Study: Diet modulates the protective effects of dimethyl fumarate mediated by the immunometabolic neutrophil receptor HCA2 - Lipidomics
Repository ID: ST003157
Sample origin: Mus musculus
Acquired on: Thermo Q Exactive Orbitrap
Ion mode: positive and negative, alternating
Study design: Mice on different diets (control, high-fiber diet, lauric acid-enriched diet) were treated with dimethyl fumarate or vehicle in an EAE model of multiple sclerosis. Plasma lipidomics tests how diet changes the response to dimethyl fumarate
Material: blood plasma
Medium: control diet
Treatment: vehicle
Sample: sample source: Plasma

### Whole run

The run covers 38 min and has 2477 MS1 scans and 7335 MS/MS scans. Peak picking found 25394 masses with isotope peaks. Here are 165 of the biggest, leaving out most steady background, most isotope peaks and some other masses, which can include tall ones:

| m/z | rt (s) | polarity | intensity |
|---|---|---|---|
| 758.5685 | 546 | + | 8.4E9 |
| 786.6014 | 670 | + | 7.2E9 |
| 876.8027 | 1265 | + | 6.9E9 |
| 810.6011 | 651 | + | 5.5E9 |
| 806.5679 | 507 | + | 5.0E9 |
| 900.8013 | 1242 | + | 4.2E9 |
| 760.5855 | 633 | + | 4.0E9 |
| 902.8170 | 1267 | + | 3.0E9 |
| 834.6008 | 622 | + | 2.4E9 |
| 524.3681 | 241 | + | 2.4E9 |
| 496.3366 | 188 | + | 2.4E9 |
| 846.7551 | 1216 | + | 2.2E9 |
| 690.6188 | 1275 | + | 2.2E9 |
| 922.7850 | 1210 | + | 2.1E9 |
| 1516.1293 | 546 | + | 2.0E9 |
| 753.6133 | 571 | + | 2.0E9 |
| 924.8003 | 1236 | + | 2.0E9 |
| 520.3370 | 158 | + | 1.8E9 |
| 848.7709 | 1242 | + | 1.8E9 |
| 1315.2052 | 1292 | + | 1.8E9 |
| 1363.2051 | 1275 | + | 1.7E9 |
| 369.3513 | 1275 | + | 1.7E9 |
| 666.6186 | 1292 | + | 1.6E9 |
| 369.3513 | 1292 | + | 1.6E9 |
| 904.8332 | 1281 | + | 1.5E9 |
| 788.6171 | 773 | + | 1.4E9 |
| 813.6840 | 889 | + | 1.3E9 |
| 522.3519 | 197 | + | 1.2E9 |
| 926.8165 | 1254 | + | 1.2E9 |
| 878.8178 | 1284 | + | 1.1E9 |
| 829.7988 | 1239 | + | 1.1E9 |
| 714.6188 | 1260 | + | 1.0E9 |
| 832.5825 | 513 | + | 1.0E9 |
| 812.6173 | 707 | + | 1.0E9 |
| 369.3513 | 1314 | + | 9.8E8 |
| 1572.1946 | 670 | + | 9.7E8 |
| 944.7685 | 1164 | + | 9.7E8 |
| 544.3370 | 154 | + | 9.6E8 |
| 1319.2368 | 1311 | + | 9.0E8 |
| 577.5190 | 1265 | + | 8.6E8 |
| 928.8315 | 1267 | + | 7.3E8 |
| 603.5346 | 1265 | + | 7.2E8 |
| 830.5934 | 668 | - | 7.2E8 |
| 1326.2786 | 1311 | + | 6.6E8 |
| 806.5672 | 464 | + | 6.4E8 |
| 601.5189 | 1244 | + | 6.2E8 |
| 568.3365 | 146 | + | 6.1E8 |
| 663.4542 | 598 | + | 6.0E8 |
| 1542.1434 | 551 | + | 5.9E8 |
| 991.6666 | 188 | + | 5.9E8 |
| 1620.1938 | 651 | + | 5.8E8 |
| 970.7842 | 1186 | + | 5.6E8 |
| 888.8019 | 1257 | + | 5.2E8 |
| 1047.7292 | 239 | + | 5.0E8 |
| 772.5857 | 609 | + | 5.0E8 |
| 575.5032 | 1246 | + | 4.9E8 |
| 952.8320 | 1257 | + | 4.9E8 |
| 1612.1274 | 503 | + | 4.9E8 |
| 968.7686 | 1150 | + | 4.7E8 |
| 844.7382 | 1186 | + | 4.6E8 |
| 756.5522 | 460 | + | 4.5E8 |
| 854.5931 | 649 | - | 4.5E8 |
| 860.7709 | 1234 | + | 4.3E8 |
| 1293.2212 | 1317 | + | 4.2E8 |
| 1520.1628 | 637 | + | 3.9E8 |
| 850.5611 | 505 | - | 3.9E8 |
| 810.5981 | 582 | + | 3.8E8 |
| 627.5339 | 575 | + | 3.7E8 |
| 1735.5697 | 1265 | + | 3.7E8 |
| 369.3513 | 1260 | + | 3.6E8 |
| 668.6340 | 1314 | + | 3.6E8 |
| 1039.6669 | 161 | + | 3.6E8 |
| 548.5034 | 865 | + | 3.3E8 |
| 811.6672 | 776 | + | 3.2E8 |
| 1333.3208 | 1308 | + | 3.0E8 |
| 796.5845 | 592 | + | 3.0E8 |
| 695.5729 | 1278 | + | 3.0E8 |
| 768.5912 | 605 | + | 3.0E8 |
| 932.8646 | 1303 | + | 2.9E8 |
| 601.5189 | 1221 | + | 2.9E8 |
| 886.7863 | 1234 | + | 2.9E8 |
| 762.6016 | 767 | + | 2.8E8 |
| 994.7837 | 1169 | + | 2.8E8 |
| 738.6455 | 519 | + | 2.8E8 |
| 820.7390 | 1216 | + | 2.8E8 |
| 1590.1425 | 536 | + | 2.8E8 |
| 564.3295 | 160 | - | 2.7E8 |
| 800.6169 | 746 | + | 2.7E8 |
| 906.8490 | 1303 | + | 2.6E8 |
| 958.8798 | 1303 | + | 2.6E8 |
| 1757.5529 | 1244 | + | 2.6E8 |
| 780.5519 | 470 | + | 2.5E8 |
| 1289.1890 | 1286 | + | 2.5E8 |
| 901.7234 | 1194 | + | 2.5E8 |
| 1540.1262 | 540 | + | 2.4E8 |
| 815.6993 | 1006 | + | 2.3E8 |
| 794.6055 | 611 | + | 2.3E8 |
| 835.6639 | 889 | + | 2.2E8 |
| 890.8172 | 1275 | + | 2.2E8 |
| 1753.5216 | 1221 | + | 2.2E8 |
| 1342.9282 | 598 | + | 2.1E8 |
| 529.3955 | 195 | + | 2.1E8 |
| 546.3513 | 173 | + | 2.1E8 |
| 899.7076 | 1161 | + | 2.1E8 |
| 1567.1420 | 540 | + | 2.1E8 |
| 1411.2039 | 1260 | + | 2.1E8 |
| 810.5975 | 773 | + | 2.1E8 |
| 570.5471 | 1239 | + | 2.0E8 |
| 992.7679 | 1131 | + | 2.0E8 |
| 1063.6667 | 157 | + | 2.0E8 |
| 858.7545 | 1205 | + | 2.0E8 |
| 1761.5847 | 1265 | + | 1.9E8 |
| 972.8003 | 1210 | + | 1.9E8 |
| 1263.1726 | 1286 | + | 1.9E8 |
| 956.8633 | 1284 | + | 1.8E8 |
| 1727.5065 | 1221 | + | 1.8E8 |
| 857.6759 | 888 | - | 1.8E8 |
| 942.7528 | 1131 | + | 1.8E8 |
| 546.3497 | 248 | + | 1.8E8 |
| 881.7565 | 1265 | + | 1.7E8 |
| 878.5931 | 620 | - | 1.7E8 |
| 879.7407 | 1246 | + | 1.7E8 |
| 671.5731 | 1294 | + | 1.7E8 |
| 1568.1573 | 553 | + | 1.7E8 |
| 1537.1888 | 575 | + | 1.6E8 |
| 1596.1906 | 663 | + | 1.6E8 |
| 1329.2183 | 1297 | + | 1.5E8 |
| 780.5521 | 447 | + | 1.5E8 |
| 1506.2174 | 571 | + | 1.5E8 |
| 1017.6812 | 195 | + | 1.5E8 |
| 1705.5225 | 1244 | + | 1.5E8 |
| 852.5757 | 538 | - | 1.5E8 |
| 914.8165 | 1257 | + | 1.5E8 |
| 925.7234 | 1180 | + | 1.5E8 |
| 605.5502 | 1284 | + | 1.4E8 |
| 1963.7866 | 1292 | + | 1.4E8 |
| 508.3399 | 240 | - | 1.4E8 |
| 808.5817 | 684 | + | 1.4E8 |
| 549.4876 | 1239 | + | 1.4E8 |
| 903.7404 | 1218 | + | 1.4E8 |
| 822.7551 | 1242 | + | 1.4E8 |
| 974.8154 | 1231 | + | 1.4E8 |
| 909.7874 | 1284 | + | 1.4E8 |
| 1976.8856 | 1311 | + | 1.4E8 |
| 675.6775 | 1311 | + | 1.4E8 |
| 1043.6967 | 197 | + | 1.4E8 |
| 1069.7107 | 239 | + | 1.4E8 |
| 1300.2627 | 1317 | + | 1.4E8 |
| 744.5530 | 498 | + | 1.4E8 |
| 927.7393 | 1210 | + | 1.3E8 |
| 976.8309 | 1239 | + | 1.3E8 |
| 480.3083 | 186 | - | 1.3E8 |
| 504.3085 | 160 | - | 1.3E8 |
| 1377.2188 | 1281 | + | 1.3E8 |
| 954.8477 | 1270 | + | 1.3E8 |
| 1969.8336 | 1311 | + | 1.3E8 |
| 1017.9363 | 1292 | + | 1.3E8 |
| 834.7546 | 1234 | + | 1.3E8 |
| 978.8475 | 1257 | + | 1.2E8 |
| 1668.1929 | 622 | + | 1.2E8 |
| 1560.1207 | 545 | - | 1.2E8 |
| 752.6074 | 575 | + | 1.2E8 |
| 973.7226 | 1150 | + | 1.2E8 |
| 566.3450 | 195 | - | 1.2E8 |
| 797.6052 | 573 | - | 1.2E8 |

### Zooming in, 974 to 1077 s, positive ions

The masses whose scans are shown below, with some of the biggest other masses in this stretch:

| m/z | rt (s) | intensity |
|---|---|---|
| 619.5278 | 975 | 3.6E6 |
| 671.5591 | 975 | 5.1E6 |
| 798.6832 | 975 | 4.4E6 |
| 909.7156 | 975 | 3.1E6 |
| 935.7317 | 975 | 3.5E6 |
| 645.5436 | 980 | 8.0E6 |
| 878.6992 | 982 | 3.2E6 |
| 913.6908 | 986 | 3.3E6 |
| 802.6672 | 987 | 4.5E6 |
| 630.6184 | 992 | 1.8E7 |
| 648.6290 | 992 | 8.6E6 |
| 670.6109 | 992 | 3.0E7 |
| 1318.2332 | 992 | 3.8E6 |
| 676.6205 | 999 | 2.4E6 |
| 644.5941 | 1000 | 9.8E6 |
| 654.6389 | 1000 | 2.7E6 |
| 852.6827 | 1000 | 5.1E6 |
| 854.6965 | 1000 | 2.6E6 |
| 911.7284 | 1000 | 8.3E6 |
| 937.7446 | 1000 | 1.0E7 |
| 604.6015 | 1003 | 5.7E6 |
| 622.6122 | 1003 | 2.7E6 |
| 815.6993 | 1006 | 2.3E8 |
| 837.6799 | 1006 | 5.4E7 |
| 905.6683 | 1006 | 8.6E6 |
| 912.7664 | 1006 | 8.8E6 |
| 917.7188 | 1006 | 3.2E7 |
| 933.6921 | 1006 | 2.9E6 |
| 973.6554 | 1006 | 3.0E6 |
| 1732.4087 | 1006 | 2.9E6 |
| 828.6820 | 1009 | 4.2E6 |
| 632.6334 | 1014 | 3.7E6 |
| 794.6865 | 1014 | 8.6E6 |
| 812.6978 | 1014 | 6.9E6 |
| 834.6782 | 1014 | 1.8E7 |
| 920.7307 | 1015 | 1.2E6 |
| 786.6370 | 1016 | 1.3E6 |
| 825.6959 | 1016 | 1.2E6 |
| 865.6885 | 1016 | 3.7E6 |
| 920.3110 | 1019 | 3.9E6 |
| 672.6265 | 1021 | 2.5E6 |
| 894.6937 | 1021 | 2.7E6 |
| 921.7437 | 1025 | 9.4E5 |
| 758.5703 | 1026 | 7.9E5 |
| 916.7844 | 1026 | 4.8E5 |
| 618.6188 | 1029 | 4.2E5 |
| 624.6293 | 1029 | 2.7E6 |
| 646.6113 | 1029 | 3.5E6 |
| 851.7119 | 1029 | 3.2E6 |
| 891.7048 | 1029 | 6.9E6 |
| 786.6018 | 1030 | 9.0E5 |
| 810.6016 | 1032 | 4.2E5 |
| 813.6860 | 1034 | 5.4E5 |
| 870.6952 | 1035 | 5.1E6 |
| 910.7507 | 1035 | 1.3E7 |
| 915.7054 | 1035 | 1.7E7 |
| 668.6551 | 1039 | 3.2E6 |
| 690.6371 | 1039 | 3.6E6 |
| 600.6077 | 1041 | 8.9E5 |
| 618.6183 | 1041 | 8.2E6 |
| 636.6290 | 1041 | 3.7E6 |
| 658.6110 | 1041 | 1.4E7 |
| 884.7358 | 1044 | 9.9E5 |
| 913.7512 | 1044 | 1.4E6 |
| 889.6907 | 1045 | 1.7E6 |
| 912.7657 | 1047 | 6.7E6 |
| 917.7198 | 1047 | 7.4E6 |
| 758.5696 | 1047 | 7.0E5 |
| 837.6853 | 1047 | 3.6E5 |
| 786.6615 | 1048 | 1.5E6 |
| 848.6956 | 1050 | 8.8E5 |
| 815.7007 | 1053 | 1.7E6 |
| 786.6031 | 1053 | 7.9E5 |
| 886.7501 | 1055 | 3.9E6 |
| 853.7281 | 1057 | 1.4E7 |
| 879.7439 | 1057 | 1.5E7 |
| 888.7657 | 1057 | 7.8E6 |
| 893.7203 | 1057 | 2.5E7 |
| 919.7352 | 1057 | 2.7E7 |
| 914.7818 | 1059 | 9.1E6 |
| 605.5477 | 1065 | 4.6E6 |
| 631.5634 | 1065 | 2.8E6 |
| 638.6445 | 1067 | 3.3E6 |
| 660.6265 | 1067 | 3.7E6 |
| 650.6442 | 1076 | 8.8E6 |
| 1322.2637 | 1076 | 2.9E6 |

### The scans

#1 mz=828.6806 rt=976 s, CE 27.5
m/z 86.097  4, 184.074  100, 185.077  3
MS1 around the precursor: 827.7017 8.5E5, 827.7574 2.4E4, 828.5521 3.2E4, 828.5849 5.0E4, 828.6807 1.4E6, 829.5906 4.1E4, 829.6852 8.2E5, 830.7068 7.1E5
Lipid: PC O-40:2 (C48H94NO7P, [M+H]+). Only the total of carbons and double bonds is known.
Peak formulas, by exact mass:
184.074 = C5H15NO4P+

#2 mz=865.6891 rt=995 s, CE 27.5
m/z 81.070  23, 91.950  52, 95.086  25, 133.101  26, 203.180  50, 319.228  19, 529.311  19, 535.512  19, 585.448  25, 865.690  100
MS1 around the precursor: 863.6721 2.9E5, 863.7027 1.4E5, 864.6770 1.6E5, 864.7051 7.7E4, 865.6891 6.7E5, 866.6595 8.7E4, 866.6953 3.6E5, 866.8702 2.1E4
Ion formula probably C53H94NaO7+. This spectrum alone may not be enough to confirm it. Estimated probability 0.65.
Peak formulas, by exact mass:
81.070 = C6H9+
95.086 = C7H11+
133.101 = C10H13+
203.180 = C15H23+
319.228 = C20H31O3+
585.448 = C35H62NaO5+
865.690 = C53H94NaO7+ precursor

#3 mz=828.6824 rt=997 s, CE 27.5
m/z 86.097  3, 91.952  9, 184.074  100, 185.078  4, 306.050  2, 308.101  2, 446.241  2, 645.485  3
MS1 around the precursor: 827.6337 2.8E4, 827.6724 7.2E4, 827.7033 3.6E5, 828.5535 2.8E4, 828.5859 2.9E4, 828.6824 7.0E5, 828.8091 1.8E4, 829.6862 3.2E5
ether phosphatidylcholine; PC O-40:2; C48H94NO7P; [M+H]+.
Peak formulas, by exact mass:
184.074 = C5H15NO4P+

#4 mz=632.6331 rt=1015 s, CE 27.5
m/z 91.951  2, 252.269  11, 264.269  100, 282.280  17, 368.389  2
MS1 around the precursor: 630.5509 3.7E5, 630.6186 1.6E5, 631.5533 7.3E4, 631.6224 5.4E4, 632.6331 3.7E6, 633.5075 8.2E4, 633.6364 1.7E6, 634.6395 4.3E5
Composition C42H82NO2+; not identified further. Estimated probability 1.00. Class: Sphingolipids.
Peak formulas, by exact mass:
252.269 = C17H34N+
264.269 = C18H34N+
282.280 = C18H36NO+

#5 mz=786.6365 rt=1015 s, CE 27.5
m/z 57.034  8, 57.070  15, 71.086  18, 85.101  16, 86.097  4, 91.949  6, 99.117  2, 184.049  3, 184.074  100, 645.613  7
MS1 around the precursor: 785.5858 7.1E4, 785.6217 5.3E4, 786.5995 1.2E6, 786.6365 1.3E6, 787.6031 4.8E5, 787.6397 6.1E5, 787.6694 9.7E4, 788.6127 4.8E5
Composition C45H89NO7P+; not identified further. Estimated probability 0.97. Class: Glycerophospholipids.
Peak formulas, by exact mass:
57.034 = C3H5O+
57.070 = C4H9+
71.086 = C5H11+
85.101 = C6H13+
184.074 = C5H15NO4P+

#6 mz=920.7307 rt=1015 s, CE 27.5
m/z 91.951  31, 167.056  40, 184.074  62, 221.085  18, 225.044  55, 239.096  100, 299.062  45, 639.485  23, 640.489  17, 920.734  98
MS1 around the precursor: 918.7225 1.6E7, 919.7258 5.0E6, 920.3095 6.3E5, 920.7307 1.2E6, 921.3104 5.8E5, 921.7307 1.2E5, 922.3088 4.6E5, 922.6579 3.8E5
Likely siloxane background ion. Estimated probability 0.95.

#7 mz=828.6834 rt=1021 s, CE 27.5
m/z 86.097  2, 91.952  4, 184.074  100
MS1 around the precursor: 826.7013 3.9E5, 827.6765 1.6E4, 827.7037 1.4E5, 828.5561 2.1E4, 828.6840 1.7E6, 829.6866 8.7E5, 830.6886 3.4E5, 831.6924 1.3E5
C48H95NO7P+; most likely C48H94NO7P as [M+H]+. No structure assigned. Estimated probability 0.99. Class: Glycerophospholipids.
Peak formulas, by exact mass:
184.074 = C5H15NO4P+

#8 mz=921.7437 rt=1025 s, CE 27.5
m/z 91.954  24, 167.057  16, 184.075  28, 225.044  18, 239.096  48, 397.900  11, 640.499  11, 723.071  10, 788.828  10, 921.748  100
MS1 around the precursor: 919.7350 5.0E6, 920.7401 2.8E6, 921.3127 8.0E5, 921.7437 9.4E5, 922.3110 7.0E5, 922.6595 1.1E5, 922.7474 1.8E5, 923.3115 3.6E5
A weak lead: PC O-46:6, C54H98NO7P, [M+NH4]+. This ion alone may not settle the call. Estimated probability 0.51.
Peak formulas, by exact mass:
184.075 = C5H15NO4P+
640.499 = C36H69N2O5P+•
921.748 = C54H102N2O7P+ precursor

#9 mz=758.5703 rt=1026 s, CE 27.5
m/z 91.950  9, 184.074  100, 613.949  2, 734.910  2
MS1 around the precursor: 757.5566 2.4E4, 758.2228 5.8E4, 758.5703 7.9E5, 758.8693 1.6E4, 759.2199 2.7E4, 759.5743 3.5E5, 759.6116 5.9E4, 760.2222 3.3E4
phosphatidylcholine; PC 34:2; C42H80NO8P; [M+H]+.
Peak formulas, by exact mass:
184.074 = C5H15NO4P+

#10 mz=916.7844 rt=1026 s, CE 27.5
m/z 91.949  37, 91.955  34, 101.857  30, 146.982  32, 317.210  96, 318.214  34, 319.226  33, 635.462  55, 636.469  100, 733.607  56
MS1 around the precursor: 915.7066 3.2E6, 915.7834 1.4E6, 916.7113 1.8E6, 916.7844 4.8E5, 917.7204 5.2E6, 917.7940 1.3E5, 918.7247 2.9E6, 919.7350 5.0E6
No annotation. The spectrum may be mixed.

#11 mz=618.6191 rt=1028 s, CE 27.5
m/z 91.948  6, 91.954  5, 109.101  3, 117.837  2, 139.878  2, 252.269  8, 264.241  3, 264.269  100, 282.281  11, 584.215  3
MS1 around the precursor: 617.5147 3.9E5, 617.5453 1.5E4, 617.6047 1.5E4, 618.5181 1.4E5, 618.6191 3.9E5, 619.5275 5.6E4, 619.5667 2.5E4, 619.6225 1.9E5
Fragments are those of a ceramide. Mass fits Cer 18:1;O2/23:0, C41H81NO3, as [M+H-H2O]+.
Peak formulas, by exact mass:
252.269 = C17H34N+
264.269 = C18H34N+
282.281 = C18H36NO+

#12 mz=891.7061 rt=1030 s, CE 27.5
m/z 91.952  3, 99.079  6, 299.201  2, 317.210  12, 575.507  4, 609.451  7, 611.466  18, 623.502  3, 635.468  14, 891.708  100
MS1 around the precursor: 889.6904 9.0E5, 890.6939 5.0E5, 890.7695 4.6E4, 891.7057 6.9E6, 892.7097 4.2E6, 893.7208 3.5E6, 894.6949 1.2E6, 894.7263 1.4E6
Ion formula probably C55H96NaO7+.
Peak formulas, by exact mass:
635.468 = C39H64NaO5+
891.708 = C55H96NaO7+ precursor

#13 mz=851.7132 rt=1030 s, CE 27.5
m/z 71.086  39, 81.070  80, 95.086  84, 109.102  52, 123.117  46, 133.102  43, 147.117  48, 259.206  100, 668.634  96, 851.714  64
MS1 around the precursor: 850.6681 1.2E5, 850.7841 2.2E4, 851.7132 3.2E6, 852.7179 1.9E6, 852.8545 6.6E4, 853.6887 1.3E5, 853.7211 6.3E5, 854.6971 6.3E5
By mass alone: 147.117 C11H15+, 133.102 C10H13+, 123.117 C9H15+, 109.102 C8H13+, 95.086 C7H11+, 81.070 C6H9+, 71.086 C5H11+.

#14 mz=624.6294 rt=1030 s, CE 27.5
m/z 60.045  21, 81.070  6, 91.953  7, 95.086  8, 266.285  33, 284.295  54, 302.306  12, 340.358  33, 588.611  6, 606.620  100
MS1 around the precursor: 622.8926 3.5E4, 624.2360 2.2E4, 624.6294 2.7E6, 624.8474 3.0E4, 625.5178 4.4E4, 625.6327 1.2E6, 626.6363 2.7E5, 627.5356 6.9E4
Cer 40:0;O2, C40H81NO3, [M+H]+ (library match). Class: ceramide.
Peak formulas, by exact mass:
95.086 = C7H11+
266.285 = C18H36N+
284.295 = C18H38NO+
302.306 = C18H40NO2+
340.358 = C22H46NO+
588.611 = C40H78NO+ (loss of 2 H2O)
606.620 = C40H80NO2+ (loss of H2O)

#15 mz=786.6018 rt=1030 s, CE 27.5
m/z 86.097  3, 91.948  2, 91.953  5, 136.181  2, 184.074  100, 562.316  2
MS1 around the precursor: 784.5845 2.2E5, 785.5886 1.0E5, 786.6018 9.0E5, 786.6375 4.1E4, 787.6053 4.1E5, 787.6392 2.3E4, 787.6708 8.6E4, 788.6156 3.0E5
[M+H]+ of PC 36:2, C44H84NO8P (rule-based lipid annotation).
Peak formulas, by exact mass:
184.074 = C5H15NO4P+

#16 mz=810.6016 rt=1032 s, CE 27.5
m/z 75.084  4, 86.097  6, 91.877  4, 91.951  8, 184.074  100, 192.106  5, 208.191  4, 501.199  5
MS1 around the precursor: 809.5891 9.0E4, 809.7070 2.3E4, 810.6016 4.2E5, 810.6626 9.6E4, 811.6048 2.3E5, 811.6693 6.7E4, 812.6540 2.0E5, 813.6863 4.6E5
Fragments are those of a phosphatidylcholine. Mass fits PC 38:4, C46H84NO8P, as [M+H]+.
Peak formulas, by exact mass:
86.097 = C5H12N+
184.074 = C5H15NO4P+

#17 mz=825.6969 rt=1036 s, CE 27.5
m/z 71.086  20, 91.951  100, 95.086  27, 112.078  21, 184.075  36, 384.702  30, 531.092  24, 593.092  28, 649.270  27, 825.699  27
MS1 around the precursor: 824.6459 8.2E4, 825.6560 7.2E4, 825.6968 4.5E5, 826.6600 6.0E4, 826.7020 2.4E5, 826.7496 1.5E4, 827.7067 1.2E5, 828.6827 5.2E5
By mass alone: 95.086 C7H11+, 71.086 C5H11+.

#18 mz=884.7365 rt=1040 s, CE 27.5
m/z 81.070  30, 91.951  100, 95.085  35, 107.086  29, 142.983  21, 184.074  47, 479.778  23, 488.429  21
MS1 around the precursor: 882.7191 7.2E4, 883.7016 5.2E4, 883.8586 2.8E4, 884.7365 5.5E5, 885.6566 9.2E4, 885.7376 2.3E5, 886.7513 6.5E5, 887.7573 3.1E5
By mass alone: 107.086 C8H11+, 95.085 C7H11+, 81.070 C6H9+.

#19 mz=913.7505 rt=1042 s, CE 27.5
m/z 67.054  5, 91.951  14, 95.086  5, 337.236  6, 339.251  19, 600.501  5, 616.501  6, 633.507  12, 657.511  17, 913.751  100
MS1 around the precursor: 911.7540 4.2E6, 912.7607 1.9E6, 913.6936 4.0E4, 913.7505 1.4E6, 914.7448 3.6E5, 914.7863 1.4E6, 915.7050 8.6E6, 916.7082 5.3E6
By mass alone: 95.086 C7H11+, 67.054 C5H7+.

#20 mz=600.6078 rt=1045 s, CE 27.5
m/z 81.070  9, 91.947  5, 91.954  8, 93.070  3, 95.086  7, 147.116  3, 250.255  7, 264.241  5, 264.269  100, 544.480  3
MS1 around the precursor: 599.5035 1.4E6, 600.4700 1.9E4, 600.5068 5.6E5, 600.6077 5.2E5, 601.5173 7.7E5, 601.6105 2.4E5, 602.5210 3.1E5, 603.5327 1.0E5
Ion formula probably C41H78NO+. This ion alone may not settle the call. Estimated probability 0.66. The spectrum may be mixed.
Peak formulas, by exact mass:
81.070 = C6H9+
95.086 = C7H11+
250.255 = C17H32N+
264.269 = C18H34N+

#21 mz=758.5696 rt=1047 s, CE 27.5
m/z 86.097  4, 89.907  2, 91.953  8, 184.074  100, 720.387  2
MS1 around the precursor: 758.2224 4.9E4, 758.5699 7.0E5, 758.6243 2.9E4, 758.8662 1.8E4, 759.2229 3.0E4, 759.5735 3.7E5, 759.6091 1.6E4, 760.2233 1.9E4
PC 34:2, C42H80NO8P, [M+H]+; phosphatidylcholine by its class-specific fragments.
Peak formulas, by exact mass:
86.097 = C5H12N+
184.074 = C5H15NO4P+

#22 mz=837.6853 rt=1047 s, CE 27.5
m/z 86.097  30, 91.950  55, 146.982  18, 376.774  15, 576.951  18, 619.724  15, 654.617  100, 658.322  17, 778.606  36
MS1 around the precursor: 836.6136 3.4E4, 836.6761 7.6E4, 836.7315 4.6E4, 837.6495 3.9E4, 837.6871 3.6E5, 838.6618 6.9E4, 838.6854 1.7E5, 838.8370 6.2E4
A weak lead: SM 42:1;O2, C47H95N2O6P, [M+Na]+. Estimated probability 0.59.
Peak formulas, by exact mass:
86.097 = C5H12N+
146.982 = C2H5NaO4P+
778.606 = C44H86NNaO6P+ (loss of C3H9N)

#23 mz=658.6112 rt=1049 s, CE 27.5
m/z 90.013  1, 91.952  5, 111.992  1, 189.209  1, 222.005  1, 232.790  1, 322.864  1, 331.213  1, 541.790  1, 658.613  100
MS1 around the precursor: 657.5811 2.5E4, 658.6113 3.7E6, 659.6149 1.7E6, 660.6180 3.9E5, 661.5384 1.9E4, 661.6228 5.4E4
Ion formula probably C41H81NNaO3+. This ion alone may not settle the call.

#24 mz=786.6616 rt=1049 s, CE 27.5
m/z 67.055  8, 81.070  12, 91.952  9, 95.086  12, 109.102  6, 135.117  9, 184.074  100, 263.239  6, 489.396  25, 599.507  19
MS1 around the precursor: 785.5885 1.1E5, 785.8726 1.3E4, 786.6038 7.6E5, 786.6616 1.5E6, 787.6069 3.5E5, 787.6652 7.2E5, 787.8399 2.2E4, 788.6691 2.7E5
[M+NH4]+ of TG 46:5, C49H84O6 (rule-based lipid annotation).
Peak formulas, by exact mass:
67.055 = C5H7+
81.070 = C6H9+
95.086 = C7H11+
109.102 = C8H13+
135.117 = C10H15+
263.239 = C18H31O+
489.396 = C31H53O4+
599.507 = C39H67O4+ (loss of C10H21NO2)

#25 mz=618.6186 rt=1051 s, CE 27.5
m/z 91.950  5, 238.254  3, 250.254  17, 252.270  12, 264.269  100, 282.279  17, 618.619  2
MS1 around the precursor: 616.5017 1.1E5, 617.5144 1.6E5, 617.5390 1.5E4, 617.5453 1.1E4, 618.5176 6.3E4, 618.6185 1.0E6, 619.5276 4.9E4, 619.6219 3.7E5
[M+H-H2O]+ of Cer 18:1;O2/23:0, C41H81NO3 (rule-based lipid annotation). Double-bond positions are not determined.
Peak formulas, by exact mass:
250.254 = C17H32N+
252.270 = C17H34N+
264.269 = C18H34N+
282.279 = C18H36NO+
618.619 = C41H80NO2+ precursor

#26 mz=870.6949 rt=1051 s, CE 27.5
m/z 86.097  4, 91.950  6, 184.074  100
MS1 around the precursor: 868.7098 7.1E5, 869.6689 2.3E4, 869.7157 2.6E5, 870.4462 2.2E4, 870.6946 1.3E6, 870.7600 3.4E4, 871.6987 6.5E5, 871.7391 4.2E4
Lipid: PC 42:2 (C50H96NO8P, [M+H]+).
Peak formulas, by exact mass:
184.074 = C5H15NO4P+

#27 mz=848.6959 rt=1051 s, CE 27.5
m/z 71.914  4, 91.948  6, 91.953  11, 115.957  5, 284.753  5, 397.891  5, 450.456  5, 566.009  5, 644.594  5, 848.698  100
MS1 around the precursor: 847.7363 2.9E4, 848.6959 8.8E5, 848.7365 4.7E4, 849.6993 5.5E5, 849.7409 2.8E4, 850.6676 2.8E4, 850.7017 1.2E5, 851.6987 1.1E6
Composition C49H95NNaO8+; not identified further. This ion alone may not settle the call.

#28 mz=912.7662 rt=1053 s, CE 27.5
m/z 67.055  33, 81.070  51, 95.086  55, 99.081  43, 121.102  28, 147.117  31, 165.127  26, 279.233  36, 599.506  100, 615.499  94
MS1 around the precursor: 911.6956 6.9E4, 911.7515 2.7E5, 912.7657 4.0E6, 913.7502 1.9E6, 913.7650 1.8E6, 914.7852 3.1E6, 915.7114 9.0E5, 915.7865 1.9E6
Ion formula probably C57H102NO7+.
Peak formulas, by exact mass:
67.055 = C5H7+
81.070 = C6H9+
95.086 = C7H11+
99.081 = C6H11O+
121.102 = C9H13+
147.117 = C11H15+
165.127 = C11H17O+
279.233 = C18H31O2+
599.506 = C39H67O4+
615.499 = C39H67O5+

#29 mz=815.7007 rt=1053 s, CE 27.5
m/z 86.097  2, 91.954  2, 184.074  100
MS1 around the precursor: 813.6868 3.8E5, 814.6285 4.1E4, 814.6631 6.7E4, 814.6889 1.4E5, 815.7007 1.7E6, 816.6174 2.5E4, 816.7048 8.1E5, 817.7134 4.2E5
sphingomyelin; SM 42:1;O2; C47H95N2O6P; [M+H]+.
Peak formulas, by exact mass:
184.074 = C5H15NO4P+

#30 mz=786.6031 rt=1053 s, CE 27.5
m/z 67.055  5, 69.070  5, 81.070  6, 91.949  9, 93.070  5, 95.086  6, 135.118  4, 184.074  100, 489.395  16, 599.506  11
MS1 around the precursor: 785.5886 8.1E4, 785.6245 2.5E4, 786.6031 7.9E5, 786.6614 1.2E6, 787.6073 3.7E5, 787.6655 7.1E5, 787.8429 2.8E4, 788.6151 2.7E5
Composition C44H85NO8P+; not identified further. Estimated probability 0.99. Class: Glycerophospholipids.
Peak formulas, by exact mass:
67.055 = C5H7+
69.070 = C5H9+
81.070 = C6H9+
93.070 = C7H9+
95.086 = C7H11+
135.118 = C10H15+
184.074 = C5H15NO4P+
489.395 = C31H53O4+

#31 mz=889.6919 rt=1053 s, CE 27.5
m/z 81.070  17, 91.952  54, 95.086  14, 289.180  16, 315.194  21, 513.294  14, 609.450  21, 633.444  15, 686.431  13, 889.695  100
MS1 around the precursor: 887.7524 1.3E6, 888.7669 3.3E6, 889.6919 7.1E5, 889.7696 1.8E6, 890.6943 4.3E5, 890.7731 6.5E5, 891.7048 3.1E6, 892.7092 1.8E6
By mass alone: 95.086 C7H11+, 81.070 C6H9+. The spectrum may be mixed.

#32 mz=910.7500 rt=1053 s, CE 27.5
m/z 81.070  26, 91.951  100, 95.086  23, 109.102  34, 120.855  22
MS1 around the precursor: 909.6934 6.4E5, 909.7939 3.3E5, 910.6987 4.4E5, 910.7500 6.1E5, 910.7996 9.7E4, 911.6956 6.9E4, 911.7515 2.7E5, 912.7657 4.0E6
Ion formula probably C55H101NNaO7+. This ion alone may not settle the call. Much of the strong signal is not assigned to this ion.

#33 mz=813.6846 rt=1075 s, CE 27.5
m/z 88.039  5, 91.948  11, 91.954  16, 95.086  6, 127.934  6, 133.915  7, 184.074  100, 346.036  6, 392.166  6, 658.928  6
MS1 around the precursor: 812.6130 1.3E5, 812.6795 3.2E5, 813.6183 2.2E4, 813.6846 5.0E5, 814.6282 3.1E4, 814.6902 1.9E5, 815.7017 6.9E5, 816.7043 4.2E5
Level 3: SM 42:2;O2 | C47H93N2O6P | [M+H]+.
Peak formulas, by exact mass:
88.039 = C3H6NO2+
95.086 = C7H11+
184.074 = C5H15NO4P+

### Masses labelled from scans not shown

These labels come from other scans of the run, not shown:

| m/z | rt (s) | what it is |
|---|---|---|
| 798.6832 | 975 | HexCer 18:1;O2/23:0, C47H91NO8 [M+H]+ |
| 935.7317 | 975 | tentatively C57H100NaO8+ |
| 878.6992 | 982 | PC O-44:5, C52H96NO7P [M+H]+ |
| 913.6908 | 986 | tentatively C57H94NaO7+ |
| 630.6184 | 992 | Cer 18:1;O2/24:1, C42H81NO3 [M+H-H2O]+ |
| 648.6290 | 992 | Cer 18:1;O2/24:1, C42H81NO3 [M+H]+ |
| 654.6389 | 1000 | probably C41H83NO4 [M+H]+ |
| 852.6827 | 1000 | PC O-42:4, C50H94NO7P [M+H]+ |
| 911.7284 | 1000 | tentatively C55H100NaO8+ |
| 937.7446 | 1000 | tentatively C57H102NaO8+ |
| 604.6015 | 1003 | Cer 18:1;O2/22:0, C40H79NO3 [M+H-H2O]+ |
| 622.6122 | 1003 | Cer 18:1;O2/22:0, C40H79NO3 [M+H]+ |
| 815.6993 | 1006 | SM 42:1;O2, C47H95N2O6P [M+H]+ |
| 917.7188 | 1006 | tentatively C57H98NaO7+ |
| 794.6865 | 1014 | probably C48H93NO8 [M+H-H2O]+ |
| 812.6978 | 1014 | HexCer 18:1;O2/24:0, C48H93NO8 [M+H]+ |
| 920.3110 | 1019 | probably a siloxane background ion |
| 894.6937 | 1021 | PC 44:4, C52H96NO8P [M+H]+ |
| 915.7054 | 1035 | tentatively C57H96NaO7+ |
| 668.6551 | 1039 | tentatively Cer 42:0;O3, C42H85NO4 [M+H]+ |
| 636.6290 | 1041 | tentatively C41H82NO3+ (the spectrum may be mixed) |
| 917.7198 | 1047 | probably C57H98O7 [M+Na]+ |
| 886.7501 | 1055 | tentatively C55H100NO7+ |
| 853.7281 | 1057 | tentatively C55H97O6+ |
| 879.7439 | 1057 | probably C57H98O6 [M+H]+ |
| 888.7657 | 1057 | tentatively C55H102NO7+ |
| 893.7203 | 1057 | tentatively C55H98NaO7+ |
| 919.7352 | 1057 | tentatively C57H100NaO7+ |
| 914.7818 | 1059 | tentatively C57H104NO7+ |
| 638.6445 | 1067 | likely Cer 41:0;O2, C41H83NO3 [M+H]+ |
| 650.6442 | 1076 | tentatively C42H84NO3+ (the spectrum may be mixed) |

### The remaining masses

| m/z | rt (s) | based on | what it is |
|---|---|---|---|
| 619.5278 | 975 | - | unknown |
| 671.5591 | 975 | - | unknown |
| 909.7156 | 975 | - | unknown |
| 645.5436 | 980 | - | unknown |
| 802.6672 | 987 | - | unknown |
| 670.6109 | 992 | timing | probably [M+Na]+ of the molecule that gives 648.6290 (Cer 18:1;O2/24:1) |
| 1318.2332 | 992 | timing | probably [2M+Na]+ of the molecule that gives 648.6290 (Cer 18:1;O2/24:1) |
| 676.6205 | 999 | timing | probably [M+Na]+ of the molecule that gives 654.6389 (C41H83NO4) |
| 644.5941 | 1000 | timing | probably [M+Na]+ of the molecule that gives 622.6122 (Cer 18:1;O2/22:0) |
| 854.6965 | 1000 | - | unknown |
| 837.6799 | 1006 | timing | probably [M+Na]+ of the molecule that gives 815.6993 (SM 42:1;O2) |
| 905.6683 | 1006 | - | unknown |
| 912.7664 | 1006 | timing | probably [M+NH4]+ of the molecule that gives 917.7188 (tentatively C57H98O7) |
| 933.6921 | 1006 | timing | probably [M+K]+ of the molecule that gives 917.7188 (tentatively C57H98O7) |
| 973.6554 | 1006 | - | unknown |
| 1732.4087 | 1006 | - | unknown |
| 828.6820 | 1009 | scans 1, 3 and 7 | PC O-40:2, C48H94NO7P [M+H]+ |
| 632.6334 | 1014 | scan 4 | C42H82NO2+ |
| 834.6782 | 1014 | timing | probably [M+Na]+ of the molecule that gives 812.6978 (HexCer 18:1;O2/24:0) |
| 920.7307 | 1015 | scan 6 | probably a siloxane background ion |
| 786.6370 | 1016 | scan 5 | C45H89NO7P+ |
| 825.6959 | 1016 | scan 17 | unknown |
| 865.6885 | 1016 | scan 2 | tentatively C53H94NaO7+ |
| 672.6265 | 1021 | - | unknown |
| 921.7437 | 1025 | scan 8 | tentatively PC O-46:6, C54H98NO7P [M+NH4]+ |
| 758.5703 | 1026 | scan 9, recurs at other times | PC 34:2, C42H80NO8P [M+H]+ (perhaps background, or a peak's tail) |
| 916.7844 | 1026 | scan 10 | unknown |
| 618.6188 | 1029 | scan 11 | Cer 18:1;O2/23:0, C41H81NO3 [M+H-H2O]+ |
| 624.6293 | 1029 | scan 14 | putatively Cer 40:0;O2, C40H81NO3 [M+H]+ |
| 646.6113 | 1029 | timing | probably [M+Na]+ of the molecule that gives 624.6293 (putatively Cer 40:0;O2) |
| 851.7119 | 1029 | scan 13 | unknown |
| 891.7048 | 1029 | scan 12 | tentatively C55H96NaO7+ |
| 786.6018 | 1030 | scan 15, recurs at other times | PC 36:2, C44H84NO8P [M+H]+ (perhaps background, or a peak's tail) |
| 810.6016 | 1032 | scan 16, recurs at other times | PC 38:4, C46H84NO8P [M+H]+ (perhaps background, or a peak's tail) |
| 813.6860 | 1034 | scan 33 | SM 42:2;O2, C47H93N2O6P [M+H]+ |
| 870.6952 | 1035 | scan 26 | PC 42:2, C50H96NO8P [M+H]+ |
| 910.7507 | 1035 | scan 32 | tentatively C55H101NNaO7+ (the spectrum may be mixed) |
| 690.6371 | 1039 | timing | probably [M+Na]+ of the molecule that gives 668.6551 (tentatively Cer 42:0;O3) |
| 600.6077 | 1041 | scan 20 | tentatively C41H78NO+ (the spectrum may be mixed) |
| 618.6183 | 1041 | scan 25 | Cer 18:1;O2/23:0, C41H81NO3 [M+H-H2O]+ |
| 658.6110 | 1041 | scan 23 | tentatively C41H81NNaO3+ |
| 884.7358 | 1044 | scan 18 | unknown |
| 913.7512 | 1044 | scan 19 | unknown |
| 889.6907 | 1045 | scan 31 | unknown |
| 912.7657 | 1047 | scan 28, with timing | probably [M+NH4]+ of the molecule that gives 917.7198 (C57H98O7) |
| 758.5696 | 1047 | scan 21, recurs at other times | PC 34:2, C42H80NO8P [M+H]+ (perhaps background, or a peak's tail) |
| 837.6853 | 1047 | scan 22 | tentatively SM 42:1;O2, C47H95N2O6P [M+Na]+ |
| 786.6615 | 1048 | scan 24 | TG 46:5, C49H84O6 [M+NH4]+ |
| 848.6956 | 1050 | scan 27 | probably C49H95NNaO8+ |
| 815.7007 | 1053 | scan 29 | SM 42:1;O2, C47H95N2O6P [M+H]+ |
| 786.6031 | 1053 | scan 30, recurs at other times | C44H85NO8P+ (perhaps background, or a peak's tail) |
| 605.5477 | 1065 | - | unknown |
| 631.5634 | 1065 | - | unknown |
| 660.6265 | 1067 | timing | probably [M+Na]+ of the molecule that gives 638.6445 (likely Cer 41:0;O2) |
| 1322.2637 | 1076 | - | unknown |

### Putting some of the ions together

- At 992 s, 3 masses probably come from one molecule, Cer 18:1;O2/24:1 (C42H81NO3): 648.6290 [M+H]+, 670.6109 [M+Na]+ and 1318.2332 [2M+Na]+.
- At 1000 s, 2 masses probably come from one molecule, C41H83NO4: 654.6389 [M+H]+ and 676.6205 [M+Na]+.
- At 1003 s, 2 masses probably come from one molecule, Cer 18:1;O2/22:0 (C40H79NO3): 622.6122 [M+H]+ and 644.5941 [M+Na]+.
- At 1006 s, 2 masses probably come from one molecule, SM 42:1;O2 (C47H95N2O6P): 815.6993 [M+H]+ and 837.6799 [M+Na]+.
- At 1006 s, 3 masses probably come from one molecule, C57H98O7: 917.7188 [M+Na]+, 912.7664 [M+NH4]+ and 933.6921 [M+K]+.
- At 1014 s, 2 masses probably come from one molecule, HexCer 18:1;O2/24:0 (C48H93NO8): 812.6978 [M+H]+ and 834.6782 [M+Na]+.
- At 1029 s, 2 masses probably come from one molecule, putatively Cer 40:0;O2 (C40H81NO3): 624.6293 [M+H]+ and 646.6113 [M+Na]+.
- At 1039 s, 2 masses probably come from one molecule, tentatively Cer 42:0;O3 (C42H85NO4): 668.6551 [M+H]+ and 690.6371 [M+Na]+.
- At 1047 s, 2 masses probably come from one molecule, C57H98O7: 917.7198 [M+Na]+ and 912.7657 [M+NH4]+.
- At 1067 s, 2 masses probably come from one molecule, likely Cer 41:0;O2 (C41H83NO3): 638.6445 [M+H]+ and 660.6265 [M+Na]+.